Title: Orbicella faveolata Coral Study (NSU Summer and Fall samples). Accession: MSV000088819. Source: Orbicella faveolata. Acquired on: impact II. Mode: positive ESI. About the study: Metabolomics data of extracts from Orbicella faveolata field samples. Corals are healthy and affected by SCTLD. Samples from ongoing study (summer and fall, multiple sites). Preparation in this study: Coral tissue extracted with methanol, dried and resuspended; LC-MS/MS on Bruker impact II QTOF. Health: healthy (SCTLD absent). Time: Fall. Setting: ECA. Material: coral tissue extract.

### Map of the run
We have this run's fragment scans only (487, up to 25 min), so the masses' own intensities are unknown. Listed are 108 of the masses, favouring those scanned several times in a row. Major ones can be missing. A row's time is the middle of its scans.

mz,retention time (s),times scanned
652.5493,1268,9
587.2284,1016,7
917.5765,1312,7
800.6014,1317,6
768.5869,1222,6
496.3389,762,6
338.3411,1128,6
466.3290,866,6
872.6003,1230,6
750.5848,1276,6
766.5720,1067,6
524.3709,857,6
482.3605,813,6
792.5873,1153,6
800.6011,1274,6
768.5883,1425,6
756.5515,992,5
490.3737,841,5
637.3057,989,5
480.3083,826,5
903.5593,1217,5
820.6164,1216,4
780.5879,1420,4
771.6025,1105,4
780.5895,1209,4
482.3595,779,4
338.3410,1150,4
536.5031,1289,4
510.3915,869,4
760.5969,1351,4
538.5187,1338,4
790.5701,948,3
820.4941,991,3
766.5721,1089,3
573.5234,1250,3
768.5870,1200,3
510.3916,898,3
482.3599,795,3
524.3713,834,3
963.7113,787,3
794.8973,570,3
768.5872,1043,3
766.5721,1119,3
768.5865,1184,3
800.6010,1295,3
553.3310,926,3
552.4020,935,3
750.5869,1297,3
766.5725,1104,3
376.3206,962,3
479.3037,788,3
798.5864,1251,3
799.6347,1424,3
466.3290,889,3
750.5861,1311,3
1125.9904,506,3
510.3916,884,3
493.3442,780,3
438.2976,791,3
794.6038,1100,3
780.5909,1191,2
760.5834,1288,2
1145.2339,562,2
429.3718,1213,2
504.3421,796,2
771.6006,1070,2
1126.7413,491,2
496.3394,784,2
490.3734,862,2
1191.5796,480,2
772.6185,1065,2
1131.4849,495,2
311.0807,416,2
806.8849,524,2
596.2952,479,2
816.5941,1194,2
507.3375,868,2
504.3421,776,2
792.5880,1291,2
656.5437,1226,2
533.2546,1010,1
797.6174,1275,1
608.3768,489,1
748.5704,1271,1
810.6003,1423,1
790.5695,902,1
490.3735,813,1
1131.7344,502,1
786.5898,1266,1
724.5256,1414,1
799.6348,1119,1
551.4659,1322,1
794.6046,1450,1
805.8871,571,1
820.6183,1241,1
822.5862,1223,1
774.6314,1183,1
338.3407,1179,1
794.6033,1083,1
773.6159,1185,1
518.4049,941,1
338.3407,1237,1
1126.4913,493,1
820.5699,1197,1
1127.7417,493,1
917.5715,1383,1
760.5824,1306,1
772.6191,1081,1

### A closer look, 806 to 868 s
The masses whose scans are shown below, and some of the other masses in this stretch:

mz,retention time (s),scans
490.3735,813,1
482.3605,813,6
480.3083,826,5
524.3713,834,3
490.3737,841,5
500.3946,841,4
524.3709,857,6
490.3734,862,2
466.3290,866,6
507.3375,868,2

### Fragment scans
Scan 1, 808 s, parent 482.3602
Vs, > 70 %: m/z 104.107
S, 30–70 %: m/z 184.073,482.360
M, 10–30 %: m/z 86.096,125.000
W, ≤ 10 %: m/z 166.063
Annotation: C24H52NO6P, seen as [M+H]+: LPC O-16:0. Branching and the place of the chain on the backbone are not determined. Compound class: ether lysophosphatidylcholine.
Annotated peaks:
  482.360: C24H53NO6P+ (precursor)
  166.063: C5H13NO3P+
  125.000: C2H6O4P+
  104.107: C5H14NO+
  86.096: C5H12N+

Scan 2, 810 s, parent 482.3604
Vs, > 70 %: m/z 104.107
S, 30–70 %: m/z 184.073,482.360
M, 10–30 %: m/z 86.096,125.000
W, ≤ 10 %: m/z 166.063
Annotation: LPC O-16:0, C24H52NO6P, [M+H]+ (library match).
Annotated peaks:
  482.360: C24H53NO6P+ (precursor)
  166.063: C5H13NO3P+
  125.000: C2H6O4P+
  104.107: C5H14NO+
  86.096: C5H12N+

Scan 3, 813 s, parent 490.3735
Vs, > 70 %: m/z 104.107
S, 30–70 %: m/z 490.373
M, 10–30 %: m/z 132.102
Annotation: Likely LDGCC 16:0, CCCCCCCCCCCCCCCC(=O)OCC(O)COC(OCC[N+](C)(C)C)C(=O)[O-] or a close isomer (C26H51NO7, [M+H]+).
Annotated peaks:
  490.373: C26H52NO7+ (precursor)
  132.102: C6H14NO2+
  104.107: C5H14NO+

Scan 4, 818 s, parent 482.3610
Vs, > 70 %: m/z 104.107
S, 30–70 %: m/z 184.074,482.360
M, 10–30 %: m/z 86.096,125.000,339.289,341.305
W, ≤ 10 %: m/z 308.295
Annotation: Likely the lipid LPC O-16:0 (C24H52NO6P, [M+H]+).
Annotated peaks:
  482.360: C24H53NO6P+ (precursor)
  341.305: C21H41O3+
  339.289: C21H39O3+
  125.000: C2H6O4P+
  104.107: C5H14NO+
  86.096: C5H12N+

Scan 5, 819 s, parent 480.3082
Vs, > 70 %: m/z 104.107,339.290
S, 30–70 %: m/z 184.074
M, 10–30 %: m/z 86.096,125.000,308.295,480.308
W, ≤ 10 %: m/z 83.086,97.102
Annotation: Ion formula C23H47NO7P+; adduct and structure open. Likely class: Glycerophospholipids.
Annotated peaks:
  480.308: C23H47NO7P+ (precursor)
  339.290: C21H39O3+
  308.295: C20H38NO+
  125.000: C2H6O4P+
  104.107: C5H14NO+
  97.102: C7H13+
  86.096: C5H12N+
  83.086: C6H11+

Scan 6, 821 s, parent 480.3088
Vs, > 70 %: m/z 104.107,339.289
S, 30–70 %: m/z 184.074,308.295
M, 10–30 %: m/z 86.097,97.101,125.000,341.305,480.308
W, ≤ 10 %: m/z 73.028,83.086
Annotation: Ion formula C23H47NO7P+; adduct and structure open. Likely class: Glycerophospholipids.
Annotated peaks:
  480.308: C23H47NO7P+ (precursor)
  341.305: C21H41O3+
  339.289: C21H39O3+
  308.295: C20H38NO+
  125.000: C2H6O4P+
  104.107: C5H14NO+
  97.101: C7H13+
  86.097: C5H12N+
  83.086: C6H11+
  73.028: C3H5O2+

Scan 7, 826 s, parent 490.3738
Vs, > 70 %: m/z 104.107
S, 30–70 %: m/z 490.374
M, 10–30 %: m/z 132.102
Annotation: Ion formula C26H52NO7+; adduct and structure open.
Annotated peaks:
  490.374: C26H52NO7+ (precursor)
  132.102: C6H14NO2+
  104.107: C5H14NO+
Candidates for C26H51NO7 [M+H]+, with the chance of each:
  LDGCC 16:0, CCCCCCCCCCCCCCCC(=O)OCC(O)COC(OCC[N+](C)(C)C)C(=O)[O-] (26%)
  none of these (74%)

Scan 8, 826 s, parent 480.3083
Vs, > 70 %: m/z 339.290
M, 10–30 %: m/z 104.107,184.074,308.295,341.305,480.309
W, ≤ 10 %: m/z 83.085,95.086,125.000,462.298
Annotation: Ion formula C23H47NO7P+; adduct and structure open. Likely class: Glycerophospholipids.
Annotated peaks:
  480.309: C23H47NO7P+ (precursor)
  462.298: C23H45NO6P+ (loss of H2O)
  341.305: C21H41O3+
  339.290: C21H39O3+
  308.295: C20H38NO+
  125.000: C2H6O4P+
  104.107: C5H14NO+
  95.086: C7H11+
  83.085: C6H11+

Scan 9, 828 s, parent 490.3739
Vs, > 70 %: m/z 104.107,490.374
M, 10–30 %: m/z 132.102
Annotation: Ion formula C26H52NO7+; adduct and structure open.
Annotated peaks:
  490.374: C26H52NO7+ (precursor)
  132.102: C6H14NO2+
  104.107: C5H14NO+
Candidates for C26H51NO7 [M+H]+, with the chance of each:
  LDGCC 16:0, CCCCCCCCCCCCCCCC(=O)OCC(O)COC(OCC[N+](C)(C)C)C(=O)[O-] (26%)
  none of these (74%)

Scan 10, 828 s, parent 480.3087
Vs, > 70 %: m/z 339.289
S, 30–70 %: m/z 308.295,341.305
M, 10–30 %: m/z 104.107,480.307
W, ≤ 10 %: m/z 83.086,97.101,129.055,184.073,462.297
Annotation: Ion formula C23H47NO7P+; adduct and structure open. Likely class: Glycerophospholipids.
Annotated peaks:
  480.307: C23H47NO7P+ (precursor)
  462.297: C23H45NO6P+ (loss of H2O)
  341.305: C21H41O3+
  339.289: C21H39O3+
  308.295: C20H38NO+
  129.055: C6H9O3+
  104.107: C5H14NO+
  97.101: C7H13+
  83.086: C6H11+

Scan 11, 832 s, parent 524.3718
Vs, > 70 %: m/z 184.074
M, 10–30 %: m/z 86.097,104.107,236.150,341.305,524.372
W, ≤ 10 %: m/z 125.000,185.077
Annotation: lysophosphatidylcholine; LPC 18:0; C26H54NO7P; [M+H]+.
Annotated peaks:
  524.372: C26H55NO7P+ (precursor)
  341.305: C21H41O3+
  125.000: C2H6O4P+
  104.107: C5H14NO+
  86.097: C5H12N+

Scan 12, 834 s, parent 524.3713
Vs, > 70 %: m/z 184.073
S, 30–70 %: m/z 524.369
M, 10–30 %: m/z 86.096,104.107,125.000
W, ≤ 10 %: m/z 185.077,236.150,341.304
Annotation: [M+H]+ of LPC 18:0, C26H54NO7P (rule-based lipid annotation).
Annotated peaks:
  524.369: C26H55NO7P+ (precursor)
  341.304: C21H41O3+
  125.000: C2H6O4P+
  104.107: C5H14NO+
  86.096: C5H12N+

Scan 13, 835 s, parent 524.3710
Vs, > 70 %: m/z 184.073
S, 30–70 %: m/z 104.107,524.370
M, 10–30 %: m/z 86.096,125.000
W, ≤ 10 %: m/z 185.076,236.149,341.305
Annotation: Level 3: LPC 18:0 | C26H54NO7P | [M+H]+.
Annotated peaks:
  524.370: C26H55NO7P+ (precursor)
  341.305: C21H41O3+
  125.000: C2H6O4P+
  104.107: C5H14NO+
  86.096: C5H12N+

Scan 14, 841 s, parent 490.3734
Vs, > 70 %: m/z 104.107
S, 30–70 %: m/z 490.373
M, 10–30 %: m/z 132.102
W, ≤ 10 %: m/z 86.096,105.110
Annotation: Likely LDGCC 16:0, CCCCCCCCCCCCCCCC(=O)OCC(O)COC(OCC[N+](C)(C)C)C(=O)[O-] or a close isomer (C26H51NO7, [M+H]+).
Annotated peaks:
  490.373: C26H52NO7+ (precursor)
  132.102: C6H14NO2+
  104.107: C5H14NO+
  86.096: C5H12N+

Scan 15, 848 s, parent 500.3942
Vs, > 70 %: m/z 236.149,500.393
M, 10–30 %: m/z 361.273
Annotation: Ion formula C28H54NO6+; adduct and structure open. Likely class: Glycerolipids.
Annotated peaks:
  500.393: C28H54NO6+ (precursor)
  236.149: C10H22NO5+

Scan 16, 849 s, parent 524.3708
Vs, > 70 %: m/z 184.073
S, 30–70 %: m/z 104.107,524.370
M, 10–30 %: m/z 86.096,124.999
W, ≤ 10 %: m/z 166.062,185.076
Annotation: Fragments are those of a lysophosphatidylcholine. Mass fits LPC 18:0, C26H54NO7P, as [M+H]+.
Annotated peaks:
  524.370: C26H55NO7P+ (precursor)
  166.062: C5H13NO3P+
  124.999: C2H6O4P+
  104.107: C5H14NO+
  86.096: C5H12N+

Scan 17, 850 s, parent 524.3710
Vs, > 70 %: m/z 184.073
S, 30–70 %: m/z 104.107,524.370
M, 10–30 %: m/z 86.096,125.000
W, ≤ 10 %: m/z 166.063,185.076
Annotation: LPC 18:0, C26H54NO7P, [M+H]+; lysophosphatidylcholine by its class-specific fragments.
Annotated peaks:
  524.370: C26H55NO7P+ (precursor)
  166.063: C5H13NO3P+
  125.000: C2H6O4P+
  104.107: C5H14NO+
  86.096: C5H12N+

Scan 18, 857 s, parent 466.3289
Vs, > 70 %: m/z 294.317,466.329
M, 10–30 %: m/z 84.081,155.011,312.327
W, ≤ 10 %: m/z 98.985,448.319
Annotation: Ion C23H49NO6P+, likely [M+H]+ of C23H48NO6P; structure open. Likely class: Glycerophospholipids.
Annotated peaks:
  466.329: C23H49NO6P+ (precursor)
  448.319: C23H47NO5P+ (loss of H2O)
  312.327: C20H42NO+
  294.317: C20H40N+
  155.011: C3H8O5P+
  98.985: H4O4P+
  84.081: C5H10N+

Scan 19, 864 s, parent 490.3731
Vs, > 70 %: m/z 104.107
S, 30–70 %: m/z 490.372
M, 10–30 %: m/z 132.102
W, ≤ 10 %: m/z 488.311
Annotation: Likely LDGCC 16:0, CCCCCCCCCCCCCCCC(=O)OCC(O)COC(OCC[N+](C)(C)C)C(=O)[O-] or a close isomer (C26H51NO7, [M+H]+). A better scan would help confirm this.
Annotated peaks:
  490.372: C26H52NO7+ (precursor)
  132.102: C6H14NO2+
  104.107: C5H14NO+

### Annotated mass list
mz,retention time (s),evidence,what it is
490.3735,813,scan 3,"likely LDGCC 16:0 or an isomer, C26H51NO7 [M+H]+"
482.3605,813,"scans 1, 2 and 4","putatively LPC O-16:0, C24H52NO6P [M+H]+"
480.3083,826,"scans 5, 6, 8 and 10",C23H47NO7P+
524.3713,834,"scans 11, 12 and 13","LPC 18:0, C26H54NO7P [M+H]+"
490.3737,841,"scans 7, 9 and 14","likely LDGCC 16:0 or an isomer, C26H51NO7 [M+H]+"
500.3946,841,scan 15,C28H54NO6+
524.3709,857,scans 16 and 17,"LPC 18:0, C26H54NO7P [M+H]+"
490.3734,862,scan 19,"likely LDGCC 16:0 or an isomer, C26H51NO7 [M+H]+"
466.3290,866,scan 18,probably C23H48NO6P [M+H]+
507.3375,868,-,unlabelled